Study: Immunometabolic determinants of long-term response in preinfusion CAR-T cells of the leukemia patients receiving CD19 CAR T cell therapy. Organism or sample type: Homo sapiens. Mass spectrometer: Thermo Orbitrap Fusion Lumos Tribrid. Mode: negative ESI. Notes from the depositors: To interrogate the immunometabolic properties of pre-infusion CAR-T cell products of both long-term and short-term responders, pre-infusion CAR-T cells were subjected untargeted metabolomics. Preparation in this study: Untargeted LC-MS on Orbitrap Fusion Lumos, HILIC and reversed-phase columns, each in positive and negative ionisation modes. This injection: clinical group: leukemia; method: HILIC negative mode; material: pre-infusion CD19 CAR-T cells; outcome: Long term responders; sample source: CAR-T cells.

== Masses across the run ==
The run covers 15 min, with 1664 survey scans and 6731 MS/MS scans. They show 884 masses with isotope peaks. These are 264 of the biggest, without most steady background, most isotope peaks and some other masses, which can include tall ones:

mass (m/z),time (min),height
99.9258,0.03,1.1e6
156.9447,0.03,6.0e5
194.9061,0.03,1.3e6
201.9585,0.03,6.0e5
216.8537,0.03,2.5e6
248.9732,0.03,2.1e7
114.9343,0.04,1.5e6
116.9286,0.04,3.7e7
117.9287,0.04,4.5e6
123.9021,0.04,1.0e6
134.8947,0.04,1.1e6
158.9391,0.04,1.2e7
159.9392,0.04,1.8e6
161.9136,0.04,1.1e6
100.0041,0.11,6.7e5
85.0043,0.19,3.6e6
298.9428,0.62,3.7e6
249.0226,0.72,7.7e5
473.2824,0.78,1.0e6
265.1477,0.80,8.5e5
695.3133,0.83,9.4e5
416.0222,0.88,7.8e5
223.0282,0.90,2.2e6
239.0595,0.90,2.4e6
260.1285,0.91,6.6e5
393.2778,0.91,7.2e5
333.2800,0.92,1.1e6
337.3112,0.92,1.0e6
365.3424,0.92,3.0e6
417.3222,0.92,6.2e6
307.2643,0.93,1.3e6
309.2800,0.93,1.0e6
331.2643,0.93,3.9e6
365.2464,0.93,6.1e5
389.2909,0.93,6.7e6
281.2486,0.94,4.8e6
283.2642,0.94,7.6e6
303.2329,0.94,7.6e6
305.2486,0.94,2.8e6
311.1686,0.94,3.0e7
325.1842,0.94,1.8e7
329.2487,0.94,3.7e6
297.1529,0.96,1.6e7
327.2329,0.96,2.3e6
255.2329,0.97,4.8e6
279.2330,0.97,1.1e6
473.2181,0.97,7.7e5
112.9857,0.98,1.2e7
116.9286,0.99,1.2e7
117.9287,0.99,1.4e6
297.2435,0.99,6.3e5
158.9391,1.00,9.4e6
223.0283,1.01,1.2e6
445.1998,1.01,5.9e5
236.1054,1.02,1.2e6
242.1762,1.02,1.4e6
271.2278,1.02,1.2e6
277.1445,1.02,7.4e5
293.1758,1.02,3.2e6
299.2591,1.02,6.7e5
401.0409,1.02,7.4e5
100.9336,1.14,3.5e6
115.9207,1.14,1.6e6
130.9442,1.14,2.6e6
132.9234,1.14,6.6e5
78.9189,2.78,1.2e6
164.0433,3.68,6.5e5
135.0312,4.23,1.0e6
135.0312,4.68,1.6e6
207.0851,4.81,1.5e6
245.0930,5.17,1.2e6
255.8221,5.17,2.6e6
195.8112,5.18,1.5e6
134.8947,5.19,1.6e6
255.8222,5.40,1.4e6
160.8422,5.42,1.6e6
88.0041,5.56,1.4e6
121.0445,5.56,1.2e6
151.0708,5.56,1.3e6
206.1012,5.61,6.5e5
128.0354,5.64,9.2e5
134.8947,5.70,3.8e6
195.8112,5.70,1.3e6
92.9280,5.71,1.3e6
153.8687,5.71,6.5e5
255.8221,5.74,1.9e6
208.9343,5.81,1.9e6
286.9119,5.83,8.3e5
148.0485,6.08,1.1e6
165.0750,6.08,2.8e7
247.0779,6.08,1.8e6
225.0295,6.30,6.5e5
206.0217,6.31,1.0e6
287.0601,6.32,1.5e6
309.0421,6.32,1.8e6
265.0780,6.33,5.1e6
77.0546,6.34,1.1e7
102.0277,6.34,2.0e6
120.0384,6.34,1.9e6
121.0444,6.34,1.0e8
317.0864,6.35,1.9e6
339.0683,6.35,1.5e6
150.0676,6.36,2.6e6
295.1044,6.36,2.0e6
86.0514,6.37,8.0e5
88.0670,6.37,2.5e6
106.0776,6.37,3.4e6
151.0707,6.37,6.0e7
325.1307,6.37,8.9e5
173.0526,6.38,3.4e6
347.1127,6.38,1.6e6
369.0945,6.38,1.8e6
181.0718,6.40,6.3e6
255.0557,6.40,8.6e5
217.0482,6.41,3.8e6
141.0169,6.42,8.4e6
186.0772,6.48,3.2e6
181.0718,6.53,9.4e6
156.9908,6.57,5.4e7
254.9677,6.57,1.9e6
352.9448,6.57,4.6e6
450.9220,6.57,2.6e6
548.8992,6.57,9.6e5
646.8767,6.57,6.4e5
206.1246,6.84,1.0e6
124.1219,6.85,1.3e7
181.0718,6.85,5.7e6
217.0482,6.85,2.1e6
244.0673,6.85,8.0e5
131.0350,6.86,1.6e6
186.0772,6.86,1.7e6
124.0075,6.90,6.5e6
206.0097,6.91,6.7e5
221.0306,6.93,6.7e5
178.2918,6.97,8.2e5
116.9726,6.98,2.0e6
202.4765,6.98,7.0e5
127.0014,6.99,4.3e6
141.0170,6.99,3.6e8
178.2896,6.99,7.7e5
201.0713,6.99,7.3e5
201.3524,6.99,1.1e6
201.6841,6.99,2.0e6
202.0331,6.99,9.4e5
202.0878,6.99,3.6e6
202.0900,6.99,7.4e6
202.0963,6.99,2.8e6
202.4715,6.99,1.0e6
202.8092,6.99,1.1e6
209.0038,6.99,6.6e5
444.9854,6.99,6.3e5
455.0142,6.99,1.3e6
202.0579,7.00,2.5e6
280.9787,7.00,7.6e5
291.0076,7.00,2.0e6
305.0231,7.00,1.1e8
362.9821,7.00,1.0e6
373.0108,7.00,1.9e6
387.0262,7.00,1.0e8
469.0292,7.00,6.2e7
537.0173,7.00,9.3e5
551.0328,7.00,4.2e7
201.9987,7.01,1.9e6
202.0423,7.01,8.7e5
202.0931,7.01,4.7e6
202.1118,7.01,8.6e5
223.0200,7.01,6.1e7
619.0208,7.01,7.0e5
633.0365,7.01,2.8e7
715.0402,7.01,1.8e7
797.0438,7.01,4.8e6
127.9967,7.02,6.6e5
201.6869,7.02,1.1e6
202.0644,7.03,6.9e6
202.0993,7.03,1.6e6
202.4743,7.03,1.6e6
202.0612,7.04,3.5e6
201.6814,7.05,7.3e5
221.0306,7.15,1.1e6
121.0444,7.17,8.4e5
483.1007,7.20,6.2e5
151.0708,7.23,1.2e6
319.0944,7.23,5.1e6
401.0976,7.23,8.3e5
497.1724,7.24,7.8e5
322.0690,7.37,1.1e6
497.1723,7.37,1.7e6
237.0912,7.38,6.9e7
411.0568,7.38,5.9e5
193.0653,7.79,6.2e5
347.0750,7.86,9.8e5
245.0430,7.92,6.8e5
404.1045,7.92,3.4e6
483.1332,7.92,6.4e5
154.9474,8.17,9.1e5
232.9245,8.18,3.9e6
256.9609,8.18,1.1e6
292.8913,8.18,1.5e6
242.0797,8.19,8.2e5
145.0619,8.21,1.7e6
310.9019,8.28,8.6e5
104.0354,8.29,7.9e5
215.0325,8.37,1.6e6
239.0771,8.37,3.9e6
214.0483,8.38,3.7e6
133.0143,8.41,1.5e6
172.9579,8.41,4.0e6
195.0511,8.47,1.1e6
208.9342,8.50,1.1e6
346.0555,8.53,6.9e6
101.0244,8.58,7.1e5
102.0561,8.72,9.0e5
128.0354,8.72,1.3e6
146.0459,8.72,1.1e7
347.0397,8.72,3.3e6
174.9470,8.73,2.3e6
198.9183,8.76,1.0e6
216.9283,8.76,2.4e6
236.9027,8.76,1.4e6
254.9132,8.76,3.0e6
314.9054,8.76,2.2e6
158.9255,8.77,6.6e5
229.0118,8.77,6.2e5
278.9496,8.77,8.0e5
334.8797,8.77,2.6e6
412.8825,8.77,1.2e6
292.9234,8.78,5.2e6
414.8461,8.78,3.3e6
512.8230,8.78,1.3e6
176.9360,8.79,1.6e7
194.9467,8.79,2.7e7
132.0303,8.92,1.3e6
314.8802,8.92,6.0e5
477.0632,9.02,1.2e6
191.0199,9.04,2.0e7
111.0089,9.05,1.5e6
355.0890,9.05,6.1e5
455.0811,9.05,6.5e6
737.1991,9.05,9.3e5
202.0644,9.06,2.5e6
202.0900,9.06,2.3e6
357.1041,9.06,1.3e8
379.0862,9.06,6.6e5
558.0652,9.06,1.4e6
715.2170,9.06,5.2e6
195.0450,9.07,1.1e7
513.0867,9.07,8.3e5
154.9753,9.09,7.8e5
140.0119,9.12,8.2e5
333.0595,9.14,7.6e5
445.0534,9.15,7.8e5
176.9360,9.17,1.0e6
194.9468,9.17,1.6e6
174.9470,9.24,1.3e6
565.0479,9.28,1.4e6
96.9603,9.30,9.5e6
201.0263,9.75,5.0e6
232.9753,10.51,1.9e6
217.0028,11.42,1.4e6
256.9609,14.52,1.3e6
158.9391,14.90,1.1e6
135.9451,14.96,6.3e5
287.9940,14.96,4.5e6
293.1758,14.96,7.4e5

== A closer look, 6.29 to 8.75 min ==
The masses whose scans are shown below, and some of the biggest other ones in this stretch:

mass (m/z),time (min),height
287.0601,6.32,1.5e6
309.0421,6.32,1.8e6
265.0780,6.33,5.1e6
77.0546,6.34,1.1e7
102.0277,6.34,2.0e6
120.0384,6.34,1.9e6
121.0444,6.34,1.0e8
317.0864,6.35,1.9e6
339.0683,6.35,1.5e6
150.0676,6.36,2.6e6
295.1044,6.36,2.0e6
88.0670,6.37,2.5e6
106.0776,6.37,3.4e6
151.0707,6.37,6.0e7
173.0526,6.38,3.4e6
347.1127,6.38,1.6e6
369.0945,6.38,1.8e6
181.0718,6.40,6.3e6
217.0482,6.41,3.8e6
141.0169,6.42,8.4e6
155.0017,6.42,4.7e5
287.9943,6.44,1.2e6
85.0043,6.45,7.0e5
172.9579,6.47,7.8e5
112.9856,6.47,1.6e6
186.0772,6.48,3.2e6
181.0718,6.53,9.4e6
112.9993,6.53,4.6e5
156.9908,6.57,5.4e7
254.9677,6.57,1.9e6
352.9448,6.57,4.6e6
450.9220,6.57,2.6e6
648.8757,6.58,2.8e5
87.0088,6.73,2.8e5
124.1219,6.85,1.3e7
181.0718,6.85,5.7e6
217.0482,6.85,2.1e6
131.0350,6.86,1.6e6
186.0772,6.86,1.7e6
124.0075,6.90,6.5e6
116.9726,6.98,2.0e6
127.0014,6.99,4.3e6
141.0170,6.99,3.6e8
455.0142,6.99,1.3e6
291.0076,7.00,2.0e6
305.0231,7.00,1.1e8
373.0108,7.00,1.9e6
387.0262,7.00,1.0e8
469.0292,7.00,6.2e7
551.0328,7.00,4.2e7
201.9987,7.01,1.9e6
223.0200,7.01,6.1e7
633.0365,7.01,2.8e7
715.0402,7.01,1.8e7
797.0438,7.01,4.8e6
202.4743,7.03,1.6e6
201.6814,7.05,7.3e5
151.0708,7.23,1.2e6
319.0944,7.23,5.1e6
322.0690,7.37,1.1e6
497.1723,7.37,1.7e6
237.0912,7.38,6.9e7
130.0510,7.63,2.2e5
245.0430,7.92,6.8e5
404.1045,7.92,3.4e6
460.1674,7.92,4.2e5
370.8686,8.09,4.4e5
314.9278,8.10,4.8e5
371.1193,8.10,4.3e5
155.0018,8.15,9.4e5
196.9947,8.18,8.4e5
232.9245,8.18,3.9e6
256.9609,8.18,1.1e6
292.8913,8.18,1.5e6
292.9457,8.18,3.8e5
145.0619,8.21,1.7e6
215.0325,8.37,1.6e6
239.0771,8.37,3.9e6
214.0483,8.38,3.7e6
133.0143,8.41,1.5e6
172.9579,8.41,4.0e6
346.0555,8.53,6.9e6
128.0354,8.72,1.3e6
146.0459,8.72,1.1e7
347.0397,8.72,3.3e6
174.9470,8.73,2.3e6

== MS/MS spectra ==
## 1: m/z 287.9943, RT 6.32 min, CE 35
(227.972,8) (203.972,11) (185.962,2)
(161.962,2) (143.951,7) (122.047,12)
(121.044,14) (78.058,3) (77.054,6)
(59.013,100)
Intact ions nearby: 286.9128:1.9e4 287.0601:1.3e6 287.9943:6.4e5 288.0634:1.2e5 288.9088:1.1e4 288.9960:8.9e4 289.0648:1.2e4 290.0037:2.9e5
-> Fragments with one fitting formula: 59.013 C2H3O2-. Tentative formulas, best first: C8H8N3O5P2- 0.43. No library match.

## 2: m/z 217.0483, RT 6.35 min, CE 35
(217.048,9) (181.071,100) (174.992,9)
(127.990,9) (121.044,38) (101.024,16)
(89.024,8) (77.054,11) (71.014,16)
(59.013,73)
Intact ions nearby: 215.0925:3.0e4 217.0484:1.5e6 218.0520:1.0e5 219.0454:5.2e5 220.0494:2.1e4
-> [M+Cl]- of C6H14O6; a weak lead is Mannitol, OCC(O)C(O)C(O)C(O)CO or something close to it.
Peaks:
59.013 C2H3O2-
71.014 C3H3O2-
89.024 C3H5O3-
101.024 C4H5O3-
181.071 C6H13O6- (loss of HCl)
217.048 C6H14ClO6- precursor

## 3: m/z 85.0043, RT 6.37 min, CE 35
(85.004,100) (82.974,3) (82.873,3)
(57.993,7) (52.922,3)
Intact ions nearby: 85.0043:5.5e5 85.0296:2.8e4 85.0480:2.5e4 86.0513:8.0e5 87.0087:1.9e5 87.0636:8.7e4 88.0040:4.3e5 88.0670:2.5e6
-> Ion C2HN2O2-, likely [M-H]- of C2H2N2O2; structure open.

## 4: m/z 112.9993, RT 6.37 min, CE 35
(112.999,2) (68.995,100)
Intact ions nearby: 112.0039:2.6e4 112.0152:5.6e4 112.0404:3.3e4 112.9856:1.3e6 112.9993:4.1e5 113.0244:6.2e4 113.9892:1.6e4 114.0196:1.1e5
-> Best ion formula, uncertain: C3HN2O3-. A better scan would help confirm this. Much of the strong signal is not assigned to this ion. The spectrum may be mixed.

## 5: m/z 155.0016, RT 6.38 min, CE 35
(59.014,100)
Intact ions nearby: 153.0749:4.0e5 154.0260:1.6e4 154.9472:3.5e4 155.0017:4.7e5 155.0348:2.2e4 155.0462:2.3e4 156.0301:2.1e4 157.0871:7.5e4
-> Best ion formula, uncertain: C3H7O5S-. This spectrum alone may not be enough to confirm it.
Peaks:
59.014 C2H3O2- (loss of CH4O3S)
Structure candidates for C3H8O5S [M-H]-, most likely first:
LLQ, O=S(=O)(O)CC(O)CO (0.45)
2,2-dihydroxypropane-1-sulfonic acid, CC(O)(O)CS(=O)(=O)O (0.03)
other (0.52)

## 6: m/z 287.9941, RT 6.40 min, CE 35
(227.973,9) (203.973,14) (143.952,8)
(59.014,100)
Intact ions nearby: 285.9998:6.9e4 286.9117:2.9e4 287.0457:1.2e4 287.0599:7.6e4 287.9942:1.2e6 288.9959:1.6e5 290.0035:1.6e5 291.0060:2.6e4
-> Fragments with one fitting formula: 59.014 C2H3O2-. Tentative formulas, best first: C8H8N3O5P2- 0.23. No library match.

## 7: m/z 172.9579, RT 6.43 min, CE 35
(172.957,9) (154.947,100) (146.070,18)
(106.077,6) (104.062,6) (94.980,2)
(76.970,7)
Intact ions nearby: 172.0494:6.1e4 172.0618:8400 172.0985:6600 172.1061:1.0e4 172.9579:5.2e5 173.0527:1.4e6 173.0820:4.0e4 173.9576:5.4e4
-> Reads as inorganic or metal-containing ion. The spectrum may be mixed.

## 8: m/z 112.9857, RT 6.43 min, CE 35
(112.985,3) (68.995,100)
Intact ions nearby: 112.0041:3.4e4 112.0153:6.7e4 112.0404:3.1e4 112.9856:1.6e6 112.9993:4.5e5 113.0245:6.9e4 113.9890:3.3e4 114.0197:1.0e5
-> [M-H]- of C2HF3O2, probably Trifluoroacetic acid, O=C(O)C(F)(F)F. A better scan would help confirm this.
Peaks:
68.995 CF3- (loss of CO2)
112.985 C2F3O2- precursor
Structure candidates for C2HF3O2 [M-H]-, most likely first:
Trifluoroacetic acid, O=C(O)C(F)(F)F (0.77)
other (0.23)

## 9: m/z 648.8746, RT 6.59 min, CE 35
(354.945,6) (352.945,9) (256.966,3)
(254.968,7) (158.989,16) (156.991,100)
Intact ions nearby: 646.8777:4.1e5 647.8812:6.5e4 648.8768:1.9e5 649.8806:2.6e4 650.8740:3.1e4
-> Probably not a sample metabolite as such: salt cluster ion, C11H13O18Na6K2-.

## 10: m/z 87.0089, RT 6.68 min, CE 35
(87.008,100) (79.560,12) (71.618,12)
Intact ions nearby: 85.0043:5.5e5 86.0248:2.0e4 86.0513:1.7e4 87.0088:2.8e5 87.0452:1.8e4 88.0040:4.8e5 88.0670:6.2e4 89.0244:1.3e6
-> Ion formula C3H3O3-; adduct and structure open. A better scan would help confirm this.

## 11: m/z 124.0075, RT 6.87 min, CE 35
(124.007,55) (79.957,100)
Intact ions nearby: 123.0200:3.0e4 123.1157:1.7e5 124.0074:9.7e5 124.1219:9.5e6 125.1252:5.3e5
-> Best structure, with high confidence: Taurine, NCCS(=O)(=O)O (C2H7NO3S, [M-H]-).
Structure candidates for C2H7NO3S [M-H]-, most likely first:
Taurine, NCCS(=O)(=O)O (0.95)
other (0.05)

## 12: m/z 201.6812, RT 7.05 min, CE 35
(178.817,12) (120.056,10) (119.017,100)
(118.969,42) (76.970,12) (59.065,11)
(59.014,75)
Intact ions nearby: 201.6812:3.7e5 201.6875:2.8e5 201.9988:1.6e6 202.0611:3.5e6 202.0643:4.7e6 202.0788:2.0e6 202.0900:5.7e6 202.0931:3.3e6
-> Formula: undetermined. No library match. The spectrum may be mixed.

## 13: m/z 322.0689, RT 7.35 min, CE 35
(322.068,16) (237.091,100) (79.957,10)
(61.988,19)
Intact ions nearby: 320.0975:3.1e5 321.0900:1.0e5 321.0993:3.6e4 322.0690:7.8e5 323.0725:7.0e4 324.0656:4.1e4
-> Tentative formulas, best first: C14H16N3O2S2- 0.31. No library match.

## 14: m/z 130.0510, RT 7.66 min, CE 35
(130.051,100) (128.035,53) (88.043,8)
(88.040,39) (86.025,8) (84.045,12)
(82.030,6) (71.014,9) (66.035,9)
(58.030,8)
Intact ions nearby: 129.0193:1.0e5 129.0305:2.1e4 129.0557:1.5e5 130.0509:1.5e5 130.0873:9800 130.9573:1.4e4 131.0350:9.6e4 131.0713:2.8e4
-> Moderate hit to 4-hydroxyproline, O=C(O)C1CC(O)CN1; C5H9NO3 as [M-H]-. The formula is firmer than the structure. (Organic acids and derivatives / Carboxylic acids and derivatives).
Peaks:
66.035 C4H4N- (loss of CH2O2 + H2O)
71.014 C3H3O2- (loss of C2H5NO)
82.030 C4H4NO- (loss of CH4O2)
84.045 C4H6NO- (loss of CH2O2)
86.025 C3H4NO2- (loss of C2H4O)
130.051 C5H8NO3- precursor

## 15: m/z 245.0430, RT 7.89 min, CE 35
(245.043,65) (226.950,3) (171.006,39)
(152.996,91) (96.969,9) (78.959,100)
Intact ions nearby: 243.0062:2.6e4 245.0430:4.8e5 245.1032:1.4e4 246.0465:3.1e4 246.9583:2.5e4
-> Ion formula C6H14O8P-; adduct and structure open.
Peaks:
78.959 O3P- (loss of C6H14O5)
96.969 H2O4P- (loss of C6H12O4)
152.996 C3H6O5P- (loss of C3H8O3)
171.006 C3H8O6P- (loss of C3H6O2)
245.043 C6H14O8P- precursor

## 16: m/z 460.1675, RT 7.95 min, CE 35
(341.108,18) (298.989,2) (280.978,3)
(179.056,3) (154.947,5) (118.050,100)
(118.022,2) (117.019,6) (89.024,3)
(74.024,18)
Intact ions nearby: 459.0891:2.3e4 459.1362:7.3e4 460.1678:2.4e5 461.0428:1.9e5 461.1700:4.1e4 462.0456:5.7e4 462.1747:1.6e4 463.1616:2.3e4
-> Best ion formula, uncertain: C16H30NO14-.
Peaks:
74.024 C2H4NO2-
117.019 C4H5O4-
118.050 C4H8NO3-
341.108 C12H21O11- (loss of C4H9NO3)

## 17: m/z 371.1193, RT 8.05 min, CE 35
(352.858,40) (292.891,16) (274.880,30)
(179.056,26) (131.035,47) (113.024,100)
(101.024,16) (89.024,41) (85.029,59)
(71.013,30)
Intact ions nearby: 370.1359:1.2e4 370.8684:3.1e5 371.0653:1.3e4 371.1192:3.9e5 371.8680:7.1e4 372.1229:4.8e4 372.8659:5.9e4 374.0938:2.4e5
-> Ion formula C13H23O12-; adduct and structure open.
Peaks:
71.013 C3H3O2-
85.029 C4H5O2-
89.024 C3H5O3-
101.024 C4H5O3-
113.024 C5H5O3-
131.035 C5H7O4-
179.056 C6H11O6- (loss of C7H12O6)

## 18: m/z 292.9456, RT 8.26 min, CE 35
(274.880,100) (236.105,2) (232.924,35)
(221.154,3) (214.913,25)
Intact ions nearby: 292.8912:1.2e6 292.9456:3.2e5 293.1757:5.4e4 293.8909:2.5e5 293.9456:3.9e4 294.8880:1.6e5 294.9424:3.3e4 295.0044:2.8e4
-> Reads as inorganic or metal-containing ion. The spectrum may be mixed.

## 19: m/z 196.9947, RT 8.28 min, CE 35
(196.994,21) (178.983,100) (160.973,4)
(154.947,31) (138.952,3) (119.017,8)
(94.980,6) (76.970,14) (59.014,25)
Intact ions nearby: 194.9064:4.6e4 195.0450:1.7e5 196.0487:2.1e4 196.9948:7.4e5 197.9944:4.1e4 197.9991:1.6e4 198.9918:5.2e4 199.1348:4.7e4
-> Reads as inorganic or metal-containing ion.

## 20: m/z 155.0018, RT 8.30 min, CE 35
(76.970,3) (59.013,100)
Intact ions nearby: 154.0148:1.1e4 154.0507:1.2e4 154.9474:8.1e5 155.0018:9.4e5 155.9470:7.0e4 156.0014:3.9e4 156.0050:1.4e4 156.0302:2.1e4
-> Best ion formula, uncertain: C3H7O5S-. This spectrum alone may not be enough to confirm it.
Peaks:
59.013 C2H3O2- (loss of CH4O3S)
Structure candidates for C3H8O5S [M-H]-, most likely first:
LLQ, O=S(=O)(O)CC(O)CO (0.45)
2,2-dihydroxypropane-1-sulfonic acid, CC(O)(O)CS(=O)(=O)O (0.03)
other (0.52)

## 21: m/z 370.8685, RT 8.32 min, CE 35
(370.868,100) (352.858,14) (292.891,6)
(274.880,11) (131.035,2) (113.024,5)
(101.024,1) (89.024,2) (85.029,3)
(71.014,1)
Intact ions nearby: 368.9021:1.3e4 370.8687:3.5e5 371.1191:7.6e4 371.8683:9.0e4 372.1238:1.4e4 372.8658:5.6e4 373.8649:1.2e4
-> Precursor loses H2O to 352.858. Fragments with one fitting formula: 131.035 C5H7O4-, 113.024 C5H5O3-, 101.024 C4H5O3-, 89.024 C3H5O3-, 85.029 C4H5O2-, 71.014 C3H3O2-. Formula: undetermined. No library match.

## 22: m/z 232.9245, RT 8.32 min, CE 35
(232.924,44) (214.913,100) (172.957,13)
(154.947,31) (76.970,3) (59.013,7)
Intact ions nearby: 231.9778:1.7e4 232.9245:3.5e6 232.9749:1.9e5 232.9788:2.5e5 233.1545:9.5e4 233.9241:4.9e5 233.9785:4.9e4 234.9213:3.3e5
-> Reads as inorganic or metal-containing ion.

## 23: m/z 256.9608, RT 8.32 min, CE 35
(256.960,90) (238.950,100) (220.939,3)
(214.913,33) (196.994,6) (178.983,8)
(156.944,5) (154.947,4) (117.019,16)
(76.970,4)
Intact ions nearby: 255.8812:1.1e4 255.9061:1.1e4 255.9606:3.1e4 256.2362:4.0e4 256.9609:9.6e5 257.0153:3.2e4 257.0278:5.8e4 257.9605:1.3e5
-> Reads as inorganic or metal-containing ion.

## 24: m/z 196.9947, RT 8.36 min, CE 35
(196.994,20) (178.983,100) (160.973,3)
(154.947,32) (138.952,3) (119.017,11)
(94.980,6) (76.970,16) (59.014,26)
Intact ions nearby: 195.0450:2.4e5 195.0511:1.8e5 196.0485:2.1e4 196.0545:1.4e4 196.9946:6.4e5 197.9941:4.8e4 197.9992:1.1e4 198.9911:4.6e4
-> Reads as inorganic or metal-containing ion.

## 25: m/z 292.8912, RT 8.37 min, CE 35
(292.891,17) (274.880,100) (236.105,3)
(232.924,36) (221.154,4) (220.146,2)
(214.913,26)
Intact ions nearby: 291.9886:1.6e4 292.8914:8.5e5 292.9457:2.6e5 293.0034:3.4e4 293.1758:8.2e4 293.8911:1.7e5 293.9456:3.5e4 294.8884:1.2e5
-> Reads as inorganic or metal-containing ion.

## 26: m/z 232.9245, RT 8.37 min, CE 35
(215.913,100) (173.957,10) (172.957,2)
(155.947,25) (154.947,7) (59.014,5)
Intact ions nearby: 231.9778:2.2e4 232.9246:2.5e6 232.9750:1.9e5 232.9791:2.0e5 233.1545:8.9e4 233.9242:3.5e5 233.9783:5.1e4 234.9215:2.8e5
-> Reads as inorganic or metal-containing ion.

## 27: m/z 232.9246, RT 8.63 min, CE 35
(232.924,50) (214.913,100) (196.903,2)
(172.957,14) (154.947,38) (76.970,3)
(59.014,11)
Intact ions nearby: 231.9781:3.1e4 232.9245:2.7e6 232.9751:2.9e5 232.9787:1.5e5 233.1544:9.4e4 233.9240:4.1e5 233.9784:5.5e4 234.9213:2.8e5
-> Reads as inorganic or metal-containing ion.

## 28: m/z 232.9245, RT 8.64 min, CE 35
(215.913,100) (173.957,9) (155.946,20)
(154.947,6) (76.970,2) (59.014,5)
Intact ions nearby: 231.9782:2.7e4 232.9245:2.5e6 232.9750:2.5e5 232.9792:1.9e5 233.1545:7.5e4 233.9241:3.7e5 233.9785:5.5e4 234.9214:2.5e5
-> Reads as inorganic or metal-containing ion.

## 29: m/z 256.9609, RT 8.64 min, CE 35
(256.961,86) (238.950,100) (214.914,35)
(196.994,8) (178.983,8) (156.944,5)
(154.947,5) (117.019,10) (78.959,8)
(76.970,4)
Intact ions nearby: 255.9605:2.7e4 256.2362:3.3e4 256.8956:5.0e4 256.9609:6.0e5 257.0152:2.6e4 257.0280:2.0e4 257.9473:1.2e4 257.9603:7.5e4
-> Reads as inorganic or metal-containing ion.

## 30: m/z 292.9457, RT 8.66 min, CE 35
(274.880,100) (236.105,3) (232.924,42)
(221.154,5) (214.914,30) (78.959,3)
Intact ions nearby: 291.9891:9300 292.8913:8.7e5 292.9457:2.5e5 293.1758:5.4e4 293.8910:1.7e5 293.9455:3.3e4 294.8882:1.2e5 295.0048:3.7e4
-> Reads as inorganic or metal-containing ion. The spectrum may be mixed.

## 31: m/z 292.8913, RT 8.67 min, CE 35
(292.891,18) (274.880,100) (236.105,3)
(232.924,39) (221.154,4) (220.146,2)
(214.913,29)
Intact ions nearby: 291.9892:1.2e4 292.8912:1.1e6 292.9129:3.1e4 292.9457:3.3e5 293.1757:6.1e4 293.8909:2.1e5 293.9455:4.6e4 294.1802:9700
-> Reads as inorganic or metal-containing ion.

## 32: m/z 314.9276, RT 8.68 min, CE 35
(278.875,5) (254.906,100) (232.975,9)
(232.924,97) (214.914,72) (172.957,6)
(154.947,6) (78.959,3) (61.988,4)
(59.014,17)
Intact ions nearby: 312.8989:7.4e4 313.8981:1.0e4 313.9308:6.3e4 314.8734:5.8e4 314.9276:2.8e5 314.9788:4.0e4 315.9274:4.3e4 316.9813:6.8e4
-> Reads as inorganic or metal-containing ion.

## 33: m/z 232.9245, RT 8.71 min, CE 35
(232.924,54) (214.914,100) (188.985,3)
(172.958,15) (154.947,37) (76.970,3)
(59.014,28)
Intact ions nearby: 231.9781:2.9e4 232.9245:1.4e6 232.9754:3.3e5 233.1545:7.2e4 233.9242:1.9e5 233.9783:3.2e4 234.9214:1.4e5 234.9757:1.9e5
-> Reads as inorganic or metal-containing ion.

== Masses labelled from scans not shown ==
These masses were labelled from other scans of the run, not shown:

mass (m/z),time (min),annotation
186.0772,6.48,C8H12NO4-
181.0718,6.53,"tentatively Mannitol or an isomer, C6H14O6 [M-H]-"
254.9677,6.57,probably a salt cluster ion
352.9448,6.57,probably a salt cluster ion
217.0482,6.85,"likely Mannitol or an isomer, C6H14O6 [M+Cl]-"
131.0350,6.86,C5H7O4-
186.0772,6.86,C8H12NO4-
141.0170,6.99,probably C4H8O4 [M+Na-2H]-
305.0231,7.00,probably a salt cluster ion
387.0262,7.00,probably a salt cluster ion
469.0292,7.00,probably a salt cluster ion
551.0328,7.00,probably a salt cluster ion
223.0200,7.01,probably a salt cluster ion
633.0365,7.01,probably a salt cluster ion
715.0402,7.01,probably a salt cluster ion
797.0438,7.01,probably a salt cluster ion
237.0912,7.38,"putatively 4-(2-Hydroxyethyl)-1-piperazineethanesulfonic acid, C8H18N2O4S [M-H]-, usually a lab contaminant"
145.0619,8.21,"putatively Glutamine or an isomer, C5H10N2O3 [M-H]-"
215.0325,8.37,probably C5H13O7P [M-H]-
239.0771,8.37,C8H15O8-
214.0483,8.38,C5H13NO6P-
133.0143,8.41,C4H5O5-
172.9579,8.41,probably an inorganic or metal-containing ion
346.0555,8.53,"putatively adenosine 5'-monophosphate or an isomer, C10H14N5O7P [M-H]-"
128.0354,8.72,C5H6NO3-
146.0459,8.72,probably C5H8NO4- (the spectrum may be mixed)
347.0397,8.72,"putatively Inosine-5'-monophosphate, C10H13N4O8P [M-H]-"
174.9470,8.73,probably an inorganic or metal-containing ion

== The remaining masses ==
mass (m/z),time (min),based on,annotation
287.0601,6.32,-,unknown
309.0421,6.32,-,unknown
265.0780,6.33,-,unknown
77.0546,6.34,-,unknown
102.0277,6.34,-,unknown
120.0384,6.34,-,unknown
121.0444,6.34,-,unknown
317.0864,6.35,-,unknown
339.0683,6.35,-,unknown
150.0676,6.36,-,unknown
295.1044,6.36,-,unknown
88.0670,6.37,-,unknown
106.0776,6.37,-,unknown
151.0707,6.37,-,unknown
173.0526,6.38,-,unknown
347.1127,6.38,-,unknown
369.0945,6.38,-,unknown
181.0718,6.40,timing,probably [M-H]- of the molecule that gives 217.0482 (tentatively Mannitol or an isomer)
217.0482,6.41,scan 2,"tentatively Mannitol or an isomer, C6H14O6 [M+Cl]-"
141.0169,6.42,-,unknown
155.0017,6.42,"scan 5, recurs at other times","tentatively C3H7O5S- (perhaps background, or a peak's tail)"
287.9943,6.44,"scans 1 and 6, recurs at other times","unknown (perhaps background, or a peak's tail)"
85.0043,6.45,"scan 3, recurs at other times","probably C2H2N2O2 [M-H]- (perhaps background, or a peak's tail)"
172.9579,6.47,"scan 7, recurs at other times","probably an inorganic or metal-containing ion (perhaps background, or a peak's tail)"
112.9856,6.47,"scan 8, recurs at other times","likely Trifluoroacetic acid, C2HF3O2 [M-H]-, usually a lab contaminant (perhaps background, or a peak's tail)"
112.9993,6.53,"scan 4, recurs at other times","tentatively C3HN2O3- (the spectrum may be mixed) (perhaps background, or a peak's tail)"
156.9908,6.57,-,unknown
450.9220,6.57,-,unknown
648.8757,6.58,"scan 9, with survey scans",probably an isotope peak of 646.8767
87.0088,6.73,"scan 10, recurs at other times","probably C3H3O3- (perhaps background, or a peak's tail)"
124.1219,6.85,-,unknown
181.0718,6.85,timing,probably [M-H]- of the molecule that gives 217.0482 (likely Mannitol or an isomer)
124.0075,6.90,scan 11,"Taurine, C2H7NO3S [M-H]-"
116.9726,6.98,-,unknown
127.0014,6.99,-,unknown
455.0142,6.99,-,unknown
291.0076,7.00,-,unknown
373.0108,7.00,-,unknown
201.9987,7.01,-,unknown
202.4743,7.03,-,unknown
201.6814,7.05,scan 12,unknown
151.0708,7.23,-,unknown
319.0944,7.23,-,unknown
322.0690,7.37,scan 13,unknown
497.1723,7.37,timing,"probably [2M+Na-2H]- of the molecule that gives 237.0912 (C8H18N2O4S), usually a lab contaminant"
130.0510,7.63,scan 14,"tentatively 4-hydroxyproline or an isomer, C5H9NO3 [M-H]-"
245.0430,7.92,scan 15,C6H14O8P-
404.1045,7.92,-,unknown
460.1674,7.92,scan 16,tentatively C16H30NO14-
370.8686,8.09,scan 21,unknown
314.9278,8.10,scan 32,probably an inorganic or metal-containing ion
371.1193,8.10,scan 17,C13H23O12-
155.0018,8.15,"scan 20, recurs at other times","tentatively C3H7O5S- (perhaps background, or a peak's tail)"
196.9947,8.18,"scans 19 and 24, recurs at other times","probably an inorganic or metal-containing ion (perhaps background, or a peak's tail)"
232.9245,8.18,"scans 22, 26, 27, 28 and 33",probably an inorganic or metal-containing ion
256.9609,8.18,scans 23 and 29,probably an inorganic or metal-containing ion
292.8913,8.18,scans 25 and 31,probably an inorganic or metal-containing ion
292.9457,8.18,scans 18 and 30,probably an inorganic or metal-containing ion

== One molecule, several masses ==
- At 6.41 min, 2 masses probably come from one molecule, tentatively Mannitol or an isomer (C6H14O6): 217.0482 [M+Cl]- and 181.0718 [M-H]-.
- At 6.85 min, 2 masses probably come from one molecule, likely Mannitol or an isomer (C6H14O6): 217.0482 [M+Cl]- and 181.0718 [M-H]-.
- At 7.38 min, 2 masses probably come from one molecule, putatively 4-(2-Hydroxyethyl)-1-piperazineethanesulfonic acid (C8H18N2O4S), usually a lab contaminant: 237.0912 [M-H]- and 497.1723 [2M+Na-2H]-.